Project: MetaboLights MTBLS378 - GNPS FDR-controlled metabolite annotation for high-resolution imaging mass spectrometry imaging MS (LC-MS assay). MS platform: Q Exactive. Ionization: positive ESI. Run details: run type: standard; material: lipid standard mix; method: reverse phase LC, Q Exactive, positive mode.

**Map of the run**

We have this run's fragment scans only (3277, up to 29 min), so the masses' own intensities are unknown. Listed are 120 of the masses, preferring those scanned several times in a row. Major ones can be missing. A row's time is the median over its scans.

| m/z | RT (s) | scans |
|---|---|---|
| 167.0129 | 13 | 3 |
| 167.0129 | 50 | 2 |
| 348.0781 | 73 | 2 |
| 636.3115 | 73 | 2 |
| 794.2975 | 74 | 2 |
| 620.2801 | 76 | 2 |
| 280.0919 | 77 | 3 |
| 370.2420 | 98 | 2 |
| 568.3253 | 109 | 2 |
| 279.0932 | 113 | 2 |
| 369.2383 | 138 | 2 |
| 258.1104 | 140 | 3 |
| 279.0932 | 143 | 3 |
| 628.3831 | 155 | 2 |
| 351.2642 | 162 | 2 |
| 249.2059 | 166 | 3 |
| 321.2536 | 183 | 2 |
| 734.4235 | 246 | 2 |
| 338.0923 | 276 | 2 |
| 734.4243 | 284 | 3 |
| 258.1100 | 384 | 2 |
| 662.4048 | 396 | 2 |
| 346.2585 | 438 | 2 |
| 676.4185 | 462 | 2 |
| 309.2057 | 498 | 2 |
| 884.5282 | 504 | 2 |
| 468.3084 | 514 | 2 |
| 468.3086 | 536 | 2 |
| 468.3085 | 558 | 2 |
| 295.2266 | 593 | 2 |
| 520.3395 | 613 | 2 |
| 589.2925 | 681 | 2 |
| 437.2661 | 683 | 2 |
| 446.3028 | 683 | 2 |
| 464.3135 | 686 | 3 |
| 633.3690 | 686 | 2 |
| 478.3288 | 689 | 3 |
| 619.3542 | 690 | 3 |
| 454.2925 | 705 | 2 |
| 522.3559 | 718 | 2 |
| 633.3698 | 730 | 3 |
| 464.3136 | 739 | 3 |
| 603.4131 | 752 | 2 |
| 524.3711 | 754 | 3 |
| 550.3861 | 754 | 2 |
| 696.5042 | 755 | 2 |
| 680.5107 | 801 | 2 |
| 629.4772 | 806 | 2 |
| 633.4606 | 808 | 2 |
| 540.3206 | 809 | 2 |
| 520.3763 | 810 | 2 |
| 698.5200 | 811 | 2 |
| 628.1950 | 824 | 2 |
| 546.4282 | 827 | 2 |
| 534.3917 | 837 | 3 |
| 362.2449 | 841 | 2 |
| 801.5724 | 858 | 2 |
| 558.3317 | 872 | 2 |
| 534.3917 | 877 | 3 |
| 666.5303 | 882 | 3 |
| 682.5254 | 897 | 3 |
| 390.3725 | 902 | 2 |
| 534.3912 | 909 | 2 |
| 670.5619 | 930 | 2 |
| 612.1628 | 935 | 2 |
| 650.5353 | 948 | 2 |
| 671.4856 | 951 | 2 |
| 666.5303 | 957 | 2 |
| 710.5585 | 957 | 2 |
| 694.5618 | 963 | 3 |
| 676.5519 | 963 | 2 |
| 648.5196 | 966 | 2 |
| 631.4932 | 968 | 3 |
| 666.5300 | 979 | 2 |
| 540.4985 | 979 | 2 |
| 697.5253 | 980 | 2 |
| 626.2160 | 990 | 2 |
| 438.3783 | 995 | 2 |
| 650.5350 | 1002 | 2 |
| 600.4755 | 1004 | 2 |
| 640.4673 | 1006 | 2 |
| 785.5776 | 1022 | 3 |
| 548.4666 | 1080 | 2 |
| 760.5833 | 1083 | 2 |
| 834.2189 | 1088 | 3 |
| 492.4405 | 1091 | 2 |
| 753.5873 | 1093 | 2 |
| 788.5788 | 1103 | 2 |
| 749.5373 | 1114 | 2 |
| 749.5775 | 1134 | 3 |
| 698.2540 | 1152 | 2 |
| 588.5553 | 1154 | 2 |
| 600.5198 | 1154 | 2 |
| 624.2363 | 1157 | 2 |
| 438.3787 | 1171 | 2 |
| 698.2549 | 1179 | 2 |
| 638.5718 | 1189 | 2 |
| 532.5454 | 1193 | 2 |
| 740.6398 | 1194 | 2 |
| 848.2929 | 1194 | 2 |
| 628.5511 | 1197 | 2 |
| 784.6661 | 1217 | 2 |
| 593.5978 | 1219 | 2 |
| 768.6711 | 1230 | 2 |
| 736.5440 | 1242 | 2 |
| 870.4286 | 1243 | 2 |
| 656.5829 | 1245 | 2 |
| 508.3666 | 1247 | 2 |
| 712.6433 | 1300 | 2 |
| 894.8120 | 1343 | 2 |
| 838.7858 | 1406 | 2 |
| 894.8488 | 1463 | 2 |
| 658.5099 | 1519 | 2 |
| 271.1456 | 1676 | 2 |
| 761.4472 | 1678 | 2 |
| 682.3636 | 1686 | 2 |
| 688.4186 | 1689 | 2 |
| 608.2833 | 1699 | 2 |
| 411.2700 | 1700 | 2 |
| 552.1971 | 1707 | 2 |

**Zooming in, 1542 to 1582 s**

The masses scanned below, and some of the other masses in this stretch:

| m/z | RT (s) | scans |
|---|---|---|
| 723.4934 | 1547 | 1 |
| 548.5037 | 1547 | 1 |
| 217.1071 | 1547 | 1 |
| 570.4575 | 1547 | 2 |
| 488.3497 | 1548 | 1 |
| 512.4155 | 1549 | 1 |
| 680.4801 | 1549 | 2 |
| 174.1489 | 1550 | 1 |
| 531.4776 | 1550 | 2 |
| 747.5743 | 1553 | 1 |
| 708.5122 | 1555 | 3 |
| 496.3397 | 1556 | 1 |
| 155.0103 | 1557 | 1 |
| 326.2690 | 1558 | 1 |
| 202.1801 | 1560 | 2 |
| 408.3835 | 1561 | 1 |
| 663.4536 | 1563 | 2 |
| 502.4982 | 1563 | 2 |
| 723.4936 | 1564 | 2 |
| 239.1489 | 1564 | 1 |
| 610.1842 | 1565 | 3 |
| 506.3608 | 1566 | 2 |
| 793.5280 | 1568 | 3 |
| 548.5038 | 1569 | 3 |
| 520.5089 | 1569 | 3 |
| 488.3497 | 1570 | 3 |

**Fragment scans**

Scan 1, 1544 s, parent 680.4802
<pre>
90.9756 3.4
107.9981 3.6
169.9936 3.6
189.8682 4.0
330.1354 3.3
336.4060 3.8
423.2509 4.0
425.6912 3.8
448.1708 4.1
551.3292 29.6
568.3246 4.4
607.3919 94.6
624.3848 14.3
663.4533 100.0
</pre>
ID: [M+NH4]+ of C42H63O4P; best candidate, uncertain: Tris(2,4-di-tert-butylphenyl)phosphate, CC(C)(C)c1ccc(OP(=O)(Oc2ccc(C(C)(C)C)cc2C(C)(C)C)Oc2ccc(C(C)(C)C)cc2C(C)(C)C)c(C(C)(C)C)c1. A better scan would help confirm this.
Structure candidates for C42H63O4P [M+NH4]+, most likely first: Tris(2,4-di-tert-butylphenyl)phosphate, CC(C)(C)c1ccc(OP(=O)(Oc2ccc(C(C)(C)C)cc2C(C)(C)C)Oc2ccc(C(C)(C)C)cc2C(C)(C)C)c(C(C)(C)C)c1, p=68%; something else, p=32%
Peak assignments: m/z 663.4533 C42H64O4P+ (loss of NH3); m/z 607.3919 C38H56O4P+ (loss of C4H11N); m/z 551.3292 C34H48O4P+

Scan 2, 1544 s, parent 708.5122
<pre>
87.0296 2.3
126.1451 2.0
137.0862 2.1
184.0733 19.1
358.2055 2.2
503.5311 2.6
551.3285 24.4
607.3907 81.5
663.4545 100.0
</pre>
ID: Mass differences fit C2H7N to 663.4545. Formula candidates: C44H71NO4P+, score 0.10.

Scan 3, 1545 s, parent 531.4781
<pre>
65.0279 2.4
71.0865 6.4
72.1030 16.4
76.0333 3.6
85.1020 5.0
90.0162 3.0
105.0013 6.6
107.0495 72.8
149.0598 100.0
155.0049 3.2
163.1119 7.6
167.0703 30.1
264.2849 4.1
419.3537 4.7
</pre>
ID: [M+H]+ of C35H62O3; probably Irganox 1076, CCCCCCCCCCCCCCCCCCOC(=O)CCc1cc(C(C)(C)C)c(O)c(C(C)(C)C)c1 or a near isomer. Likely class: Fatty Acyls.
Peak assignments: m/z 419.3537 C27H47O3+; m/z 167.0703 C9H11O3+; m/z 163.1119 C11H15O+; m/z 149.0598 C9H9O2+; m/z 107.0495 C7H7O+; m/z 85.1020 C6H13+; m/z 71.0865 C5H11+

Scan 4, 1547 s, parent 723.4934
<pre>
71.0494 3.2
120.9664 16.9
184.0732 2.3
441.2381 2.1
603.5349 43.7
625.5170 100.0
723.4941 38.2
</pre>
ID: Likely formula C39H73O8P ([M+Na]+, ion C39H73NaO8P+). Likely class: Glycerophospholipids.
Peak assignments: m/z 723.4941 C39H73NaO8P+ precursor; m/z 625.5170 C39H70NaO4+ (loss of H3PO4); m/z 603.5349 C37H72NaO4+

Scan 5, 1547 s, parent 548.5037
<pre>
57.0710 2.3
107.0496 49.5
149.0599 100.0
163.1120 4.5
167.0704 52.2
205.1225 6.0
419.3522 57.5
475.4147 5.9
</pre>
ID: [M+NH4]+ of C35H62O3; probably Irganox 1076, CCCCCCCCCCCCCCCCCCOC(=O)CCc1cc(C(C)(C)C)c(O)c(C(C)(C)C)c1 or a near isomer. Likely class: Fatty Acyls.
Peak assignments: m/z 475.4147 C31H55O3+ (loss of C4H11N); m/z 419.3522 C27H47O3+; m/z 205.1225 C13H17O2+; m/z 167.0704 C9H11O3+; m/z 163.1120 C11H15O+; m/z 149.0599 C9H9O2+; m/z 107.0496 C7H7O+

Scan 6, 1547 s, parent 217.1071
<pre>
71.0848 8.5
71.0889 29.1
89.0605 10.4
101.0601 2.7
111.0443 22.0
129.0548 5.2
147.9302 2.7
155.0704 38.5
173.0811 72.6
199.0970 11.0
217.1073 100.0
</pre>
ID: [M+H]+ of C10H16O5; best candidate, uncertain: Lactone G (AA-DEG), O=C1CCCCC(=O)OCCOCCO1. A better scan would help confirm this.
Structure candidates for C10H16O5 [M+H]+, most likely first: Lactone G (AA-DEG), O=C1CCCCC(=O)OCCOCCO1, p=58%; something else, p=42%
Peak assignments: m/z 217.1073 C10H17O5+ precursor; m/z 199.0970 C10H15O4+ (loss of H2O); m/z 173.0811 C8H13O4+ (loss of C2H4O); m/z 155.0704 C8H11O3+ (loss of C2H6O2); m/z 129.0548 C6H9O3+ (loss of C4H8O2); m/z 111.0443 C6H7O2+; m/z 89.0605 C4H9O2+; m/z 71.0848 C5H11+

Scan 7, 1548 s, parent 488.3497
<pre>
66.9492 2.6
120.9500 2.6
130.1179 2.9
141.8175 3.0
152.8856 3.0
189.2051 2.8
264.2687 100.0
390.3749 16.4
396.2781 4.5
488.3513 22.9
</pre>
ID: A weak lead: CerP 26:1;O2, C26H52NO6P, [M+H-H2O]+.
Peak assignments: m/z 488.3513 C26H51NO5P+ precursor; m/z 390.3749 C26H48NO+ (loss of H3PO4); m/z 264.2687 C18H34N+

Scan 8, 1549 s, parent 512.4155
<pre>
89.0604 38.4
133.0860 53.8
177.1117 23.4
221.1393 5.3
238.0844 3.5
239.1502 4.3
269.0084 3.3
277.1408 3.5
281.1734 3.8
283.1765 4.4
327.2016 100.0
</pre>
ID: Likely formula C26H54O8 ([M+NH4]+, ion C26H58NO8+). Likely class: Organooxygen compounds.
Structure candidates for C26H54O8 [M+NH4]+, most likely first: Dodecylheptaglycol, CCCCCCCCCCCCOCCOCCOCCOCCOCCOCCOCCO, p=18%; CCCCCCCCCCC(C)OCCOCCOCCOCCOCCOCCOCCO (in silico), p=7%; CCCCCCCC(CCCC)OCCOCCOCCOCCOCCOCCOCCO, p=6%; something else, p=69%
Peak assignments: m/z 327.2016 C14H31O8+; m/z 283.1765 C12H27O7+; m/z 239.1502 C10H23O6+; m/z 221.1393 C10H21O5+; m/z 177.1117 C8H17O4+; m/z 133.0860 C6H13O3+; m/z 89.0604 C4H9O2+

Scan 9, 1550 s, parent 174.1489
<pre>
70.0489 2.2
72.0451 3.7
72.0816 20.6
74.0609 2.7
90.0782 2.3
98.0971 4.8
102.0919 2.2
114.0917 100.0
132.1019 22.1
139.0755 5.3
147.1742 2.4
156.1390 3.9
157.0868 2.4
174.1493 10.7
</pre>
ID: Likely formula C9H19NO2 ([M+H]+, ion C9H20NO2+).
Structure candidates for C9H19NO2 [M+H]+, most likely first: CC(=O)CC(C)NC(C)(C)CO (in silico), p=14%; something else, p=86%
Peak assignments: m/z 174.1493 C9H20NO2+ precursor; m/z 132.1019 C6H14NO2+ (loss of C3H6); m/z 114.0917 C6H12NO+ (loss of C3H8O); m/z 98.0971 C6H12N+ (loss of C3H8O2); m/z 72.0816 C4H10N+

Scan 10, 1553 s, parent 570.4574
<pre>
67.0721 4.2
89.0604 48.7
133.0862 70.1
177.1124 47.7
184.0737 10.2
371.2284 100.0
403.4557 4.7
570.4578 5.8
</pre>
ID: Likely formula C29H60O9 ([M+NH4]+, ion C29H64NO9+).
Structure candidates for C29H60O9 [M+NH4]+, most likely first: CCCCCCCCCCCC(C)OCCOCCOCCOCCOCCOCCOCCOCCO, p=23%; CCCCCCCCCCCCCOCCOCCOCCOCCOCCOCCOCCOCCO, p=6%; CCCCCCC(CCCCCC)OCCOCCOCCOCCOCCOCCOCCOCCO (in silico), p=3%; something else, p=68%
Peak assignments: m/z 570.4578 C29H64NO9+ precursor; m/z 371.2284 C16H35O9+; m/z 177.1124 C8H17O4+; m/z 133.0862 C6H13O3+; m/z 89.0604 C4H9O2+

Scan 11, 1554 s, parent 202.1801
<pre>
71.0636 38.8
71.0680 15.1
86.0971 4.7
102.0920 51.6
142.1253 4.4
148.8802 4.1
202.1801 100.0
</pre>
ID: Likely formula C11H23NO2 ([M+H]+, ion C11H24NO2+).

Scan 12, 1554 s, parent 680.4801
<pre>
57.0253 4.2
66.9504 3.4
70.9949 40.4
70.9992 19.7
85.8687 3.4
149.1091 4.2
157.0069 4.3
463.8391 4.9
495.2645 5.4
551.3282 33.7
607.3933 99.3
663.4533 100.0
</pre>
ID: [M+NH4]+ of C42H63O4P; probably Tris(2,4-di-tert-butylphenyl)phosphate, CC(C)(C)c1ccc(OP(=O)(Oc2ccc(C(C)(C)C)cc2C(C)(C)C)Oc2ccc(C(C)(C)C)cc2C(C)(C)C)c(C(C)(C)C)c1 or a near isomer. Likely class: Organic phosphoric acids and derivatives.
Structure candidates for C42H63O4P [M+NH4]+, most likely first: Tris(2,4-di-tert-butylphenyl)phosphate, CC(C)(C)c1ccc(OP(=O)(Oc2ccc(C(C)(C)C)cc2C(C)(C)C)Oc2ccc(C(C)(C)C)cc2C(C)(C)C)c(C(C)(C)C)c1, p=35%; tris(3,5-ditert-butylphenyl) phosphate, CC(C)(C)c1cc(OP(=O)(Oc2cc(C(C)(C)C)cc(C(C)(C)C)c2)Oc2cc(C(C)(C)C)cc(C(C)(C)C)c2)cc(C(C)(C)C)c1, p=4%; something else, p=61%
Peak assignments: m/z 663.4533 C42H64O4P+ (loss of NH3); m/z 607.3933 C38H56O4P+ (loss of C4H11N); m/z 551.3282 C34H48O4P+

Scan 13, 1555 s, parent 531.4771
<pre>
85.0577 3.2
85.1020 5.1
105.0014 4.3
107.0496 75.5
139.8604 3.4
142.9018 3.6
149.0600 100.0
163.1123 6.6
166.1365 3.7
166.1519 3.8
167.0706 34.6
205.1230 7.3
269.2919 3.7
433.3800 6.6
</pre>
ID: [M+H]+ of C35H62O3; probably Irganox 1076, CCCCCCCCCCCCCCCCCCOC(=O)CCc1cc(C(C)(C)C)c(O)c(C(C)(C)C)c1 or a near isomer. Likely class: Fatty Acyls.
Peak assignments: m/z 205.1230 C13H17O2+; m/z 167.0706 C9H11O3+; m/z 163.1123 C11H15O+; m/z 149.0600 C9H9O2+; m/z 107.0496 C7H7O+; m/z 85.1020 C6H13+

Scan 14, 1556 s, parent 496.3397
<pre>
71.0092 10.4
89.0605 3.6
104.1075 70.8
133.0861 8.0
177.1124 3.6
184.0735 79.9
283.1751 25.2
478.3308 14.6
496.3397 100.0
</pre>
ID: Fragments are those of a lysophosphatidylcholine. Mass fits LPC 16:0, C24H50NO7P, as [M+H]+. The spectrum gives chain length, not branching or attachment site.
Peak assignments: m/z 496.3397 C24H51NO7P+ precursor; m/z 478.3308 C24H49NO6P+ (loss of H2O); m/z 104.1075 C5H14NO+

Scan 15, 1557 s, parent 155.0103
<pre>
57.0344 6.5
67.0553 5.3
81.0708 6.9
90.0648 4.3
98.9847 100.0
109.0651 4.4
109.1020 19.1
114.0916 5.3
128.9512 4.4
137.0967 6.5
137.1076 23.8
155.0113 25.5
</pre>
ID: The ion is C3H8O5P+. May be an in-source fragment.
Peak assignments: m/z 155.0113 C3H8O5P+ precursor; m/z 98.9847 H4O4P+ (loss of C3H4O); m/z 57.0344 C3H5O+ (loss of H3PO4)

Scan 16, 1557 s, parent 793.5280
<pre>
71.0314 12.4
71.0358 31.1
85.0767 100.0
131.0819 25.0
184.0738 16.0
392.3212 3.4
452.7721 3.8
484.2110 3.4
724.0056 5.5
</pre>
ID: Small ions: 131.0819 C5H11N2O2+, 85.0767 C4H9N2+.

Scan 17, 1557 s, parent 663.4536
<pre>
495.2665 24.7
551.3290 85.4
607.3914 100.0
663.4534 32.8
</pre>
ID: Likely Tris(2,4-di-tert-butylphenyl)phosphate, CC(C)(C)c1ccc(OP(=O)(Oc2ccc(C(C)(C)C)cc2C(C)(C)C)Oc2ccc(C(C)(C)C)cc2C(C)(C)C)c(C(C)(C)C)c1 (C42H63O4P, [M+H]+). Likely class: Organic phosphoric acids and derivatives.
Structure candidates for C42H63O4P [M+H]+, most likely first: Tris(2,4-di-tert-butylphenyl)phosphate, CC(C)(C)c1ccc(OP(=O)(Oc2ccc(C(C)(C)C)cc2C(C)(C)C)Oc2ccc(C(C)(C)C)cc2C(C)(C)C)c(C(C)(C)C)c1, p=78%; something else, p=22%
Peak assignments: m/z 663.4534 C42H64O4P+ precursor; m/z 607.3914 C38H56O4P+ (loss of C4H8); m/z 551.3290 C34H48O4P+; m/z 495.2665 C30H40O4P+

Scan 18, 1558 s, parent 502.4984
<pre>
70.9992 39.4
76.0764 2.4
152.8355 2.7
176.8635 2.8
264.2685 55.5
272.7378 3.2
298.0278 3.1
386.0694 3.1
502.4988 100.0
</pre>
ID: Best ion formula, uncertain: C34H64NO+.
Peak assignments: m/z 502.4988 C34H64NO+ precursor; m/z 264.2685 C18H34N+; m/z 76.0764 C3H10NO+

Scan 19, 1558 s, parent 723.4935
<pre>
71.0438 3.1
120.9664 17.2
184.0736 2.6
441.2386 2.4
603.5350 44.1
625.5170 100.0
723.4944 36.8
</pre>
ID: Likely formula C39H73O8P ([M+Na]+, ion C39H73NaO8P+). Likely class: Glycerophospholipids.
Peak assignments: m/z 723.4944 C39H73NaO8P+ precursor; m/z 625.5170 C39H70NaO4+ (loss of H3PO4); m/z 603.5350 C37H72NaO4+

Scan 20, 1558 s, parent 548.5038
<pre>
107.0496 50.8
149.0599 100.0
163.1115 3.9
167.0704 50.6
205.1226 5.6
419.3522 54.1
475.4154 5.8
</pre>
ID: [M+NH4]+ of C35H62O3; probably Irganox 1076, CCCCCCCCCCCCCCCCCCOC(=O)CCc1cc(C(C)(C)C)c(O)c(C(C)(C)C)c1 or a near isomer. Likely class: Fatty Acyls.
Peak assignments: m/z 475.4154 C31H55O3+ (loss of C4H11N); m/z 419.3522 C27H47O3+; m/z 205.1226 C13H17O2+; m/z 167.0704 C9H11O3+; m/z 149.0599 C9H9O2+; m/z 107.0496 C7H7O+

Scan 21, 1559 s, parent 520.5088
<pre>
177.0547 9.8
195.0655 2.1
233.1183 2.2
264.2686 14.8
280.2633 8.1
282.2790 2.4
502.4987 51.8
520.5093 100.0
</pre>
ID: The ion is C34H66NO2+.
Peak assignments: m/z 520.5093 C34H66NO2+ precursor; m/z 502.4987 C34H64NO+ (loss of H2O); m/z 282.2790 C18H36NO+; m/z 280.2633 C18H34NO+; m/z 264.2686 C18H34N+

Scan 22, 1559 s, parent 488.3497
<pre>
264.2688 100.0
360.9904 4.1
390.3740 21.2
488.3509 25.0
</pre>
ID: Probably CerP 26:1;O2, C26H52NO6P, as [M+H-H2O]+.
Peak assignments: m/z 488.3509 C26H51NO5P+ precursor; m/z 390.3740 C26H48NO+ (loss of H3PO4); m/z 264.2688 C18H34N+

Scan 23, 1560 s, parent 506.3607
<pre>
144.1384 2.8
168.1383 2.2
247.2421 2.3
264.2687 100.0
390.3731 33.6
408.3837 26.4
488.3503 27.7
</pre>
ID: Probably CerP 26:1;O2, C26H52NO6P, as [M+H]+.
Peak assignments: m/z 488.3503 C26H51NO5P+ (loss of H2O); m/z 408.3837 C26H50NO2+ (loss of H3PO4); m/z 264.2687 C18H34N+

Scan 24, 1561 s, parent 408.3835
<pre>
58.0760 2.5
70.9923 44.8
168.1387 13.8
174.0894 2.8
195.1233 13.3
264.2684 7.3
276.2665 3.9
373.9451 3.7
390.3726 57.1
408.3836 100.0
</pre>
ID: The ion is C26H50NO2+. A better scan would help confirm this.
Peak assignments: m/z 408.3836 C26H50NO2+ precursor; m/z 390.3726 C26H48NO+ (loss of H2O); m/z 264.2684 C18H34N+; m/z 168.1387 C10H18NO+

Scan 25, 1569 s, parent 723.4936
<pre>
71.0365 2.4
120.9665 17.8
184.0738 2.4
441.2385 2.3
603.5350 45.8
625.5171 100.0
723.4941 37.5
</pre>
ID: Likely formula C39H73O8P ([M+Na]+, ion C39H73NaO8P+). Likely class: Glycerophospholipids.
Peak assignments: m/z 723.4941 C39H73NaO8P+ precursor; m/z 625.5171 C39H70NaO4+ (loss of H3PO4); m/z 603.5350 C37H72NaO4+

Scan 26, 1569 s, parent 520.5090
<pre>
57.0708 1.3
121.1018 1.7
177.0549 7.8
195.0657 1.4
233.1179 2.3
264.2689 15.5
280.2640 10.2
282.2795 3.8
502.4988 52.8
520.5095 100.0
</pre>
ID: The ion is C34H66NO2+.
Peak assignments: m/z 520.5095 C34H66NO2+ precursor; m/z 502.4988 C34H64NO+ (loss of H2O); m/z 282.2795 C18H36NO+; m/z 280.2640 C18H34NO+; m/z 264.2689 C18H34N+

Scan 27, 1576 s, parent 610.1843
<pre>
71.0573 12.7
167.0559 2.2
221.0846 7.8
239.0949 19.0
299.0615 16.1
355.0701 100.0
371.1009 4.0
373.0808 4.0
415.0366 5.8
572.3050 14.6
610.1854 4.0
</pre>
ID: Likely siloxane background ion.

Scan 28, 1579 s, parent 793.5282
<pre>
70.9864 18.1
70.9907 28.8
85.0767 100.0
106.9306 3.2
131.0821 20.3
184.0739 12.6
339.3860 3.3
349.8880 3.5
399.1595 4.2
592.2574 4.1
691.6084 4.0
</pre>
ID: Small ions: 131.0821 C5H11N2O2+, 85.0767 C4H9N2+.

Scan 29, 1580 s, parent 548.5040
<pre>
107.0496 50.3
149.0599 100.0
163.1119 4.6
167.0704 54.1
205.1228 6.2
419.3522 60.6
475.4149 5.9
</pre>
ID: [M+NH4]+ of C35H62O3; probably Irganox 1076, CCCCCCCCCCCCCCCCCCOC(=O)CCc1cc(C(C)(C)C)c(O)c(C(C)(C)C)c1 or a near isomer. Likely class: Fatty Acyls.
Peak assignments: m/z 475.4149 C31H55O3+ (loss of C4H11N); m/z 419.3522 C27H47O3+; m/z 205.1228 C13H17O2+; m/z 167.0704 C9H11O3+; m/z 163.1119 C11H15O+; m/z 149.0599 C9H9O2+; m/z 107.0496 C7H7O+

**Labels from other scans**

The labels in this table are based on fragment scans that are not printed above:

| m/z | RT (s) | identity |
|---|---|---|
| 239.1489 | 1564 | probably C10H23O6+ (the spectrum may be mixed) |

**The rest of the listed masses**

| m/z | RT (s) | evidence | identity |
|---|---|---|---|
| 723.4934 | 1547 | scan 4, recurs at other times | probably C39H73O8P [M+Na]+ (perhaps background, or a peak's tail) |
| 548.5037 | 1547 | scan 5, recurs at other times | likely Irganox 1076 or an isomer, C35H62O3 [M+NH4]+, usually a lab contaminant (perhaps background, or a peak's tail) |
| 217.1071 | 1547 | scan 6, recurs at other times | tentatively Lactone G (AA-DEG), C10H16O5 [M+H]+, usually a lab contaminant (perhaps background, or a peak's tail) |
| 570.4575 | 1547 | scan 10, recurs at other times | probably C29H60O9 [M+NH4]+ (perhaps background, or a peak's tail) |
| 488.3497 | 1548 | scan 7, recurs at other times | tentatively CerP 26:1;O2, C26H52NO6P [M+H-H2O]+, often an added standard (perhaps background, or a peak's tail) |
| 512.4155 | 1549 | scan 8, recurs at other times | probably C26H54O8 [M+NH4]+ (perhaps background, or a peak's tail) |
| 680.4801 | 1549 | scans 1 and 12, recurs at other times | likely Tris(2,4-di-tert-butylphenyl)phosphate or an isomer, C42H63O4P [M+NH4]+, usually a lab contaminant (perhaps background, or a peak's tail) |
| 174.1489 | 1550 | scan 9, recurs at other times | probably C9H19NO2 [M+H]+ (perhaps background, or a peak's tail) |
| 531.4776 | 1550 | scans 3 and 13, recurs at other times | likely Irganox 1076 or an isomer, C35H62O3 [M+H]+, usually a lab contaminant (perhaps background, or a peak's tail) |
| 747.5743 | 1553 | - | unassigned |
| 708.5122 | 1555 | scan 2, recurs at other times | unassigned (perhaps background, or a peak's tail) |
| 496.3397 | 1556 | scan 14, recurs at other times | LPC 16:0, C24H50NO7P [M+H]+ (perhaps background, or a peak's tail) |
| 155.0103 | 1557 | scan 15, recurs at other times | C3H8O5P+ (perhaps background, or a peak's tail) |
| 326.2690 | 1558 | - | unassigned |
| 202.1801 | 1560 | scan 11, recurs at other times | probably C11H23NO2 [M+H]+ (perhaps background, or a peak's tail) |
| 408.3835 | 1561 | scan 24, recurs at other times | probably C26H50NO2+ (perhaps background, or a peak's tail) |
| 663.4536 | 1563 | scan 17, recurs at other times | likely Tris(2,4-di-tert-butylphenyl)phosphate, C42H63O4P [M+H]+, usually a lab contaminant (perhaps background, or a peak's tail) |
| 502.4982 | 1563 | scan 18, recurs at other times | tentatively C34H64NO+ (perhaps background, or a peak's tail) |
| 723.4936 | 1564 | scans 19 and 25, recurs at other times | probably C39H73O8P [M+Na]+ (perhaps background, or a peak's tail) |
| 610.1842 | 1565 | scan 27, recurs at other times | probably a siloxane background ion (perhaps background, or a peak's tail) |
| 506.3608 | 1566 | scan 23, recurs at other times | likely CerP 26:1;O2, C26H52NO6P [M+H]+, often an added standard (perhaps background, or a peak's tail) |
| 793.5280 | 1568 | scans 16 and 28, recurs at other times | unassigned (perhaps background, or a peak's tail) |
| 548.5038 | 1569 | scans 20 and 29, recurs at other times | likely Irganox 1076 or an isomer, C35H62O3 [M+NH4]+, usually a lab contaminant (perhaps background, or a peak's tail) |
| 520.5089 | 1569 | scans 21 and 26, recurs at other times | C34H66NO2+ (perhaps background, or a peak's tail) |
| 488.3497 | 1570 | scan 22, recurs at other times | likely CerP 26:1;O2, C26H52NO6P [M+H-H2O]+, often an added standard (perhaps background, or a peak's tail) |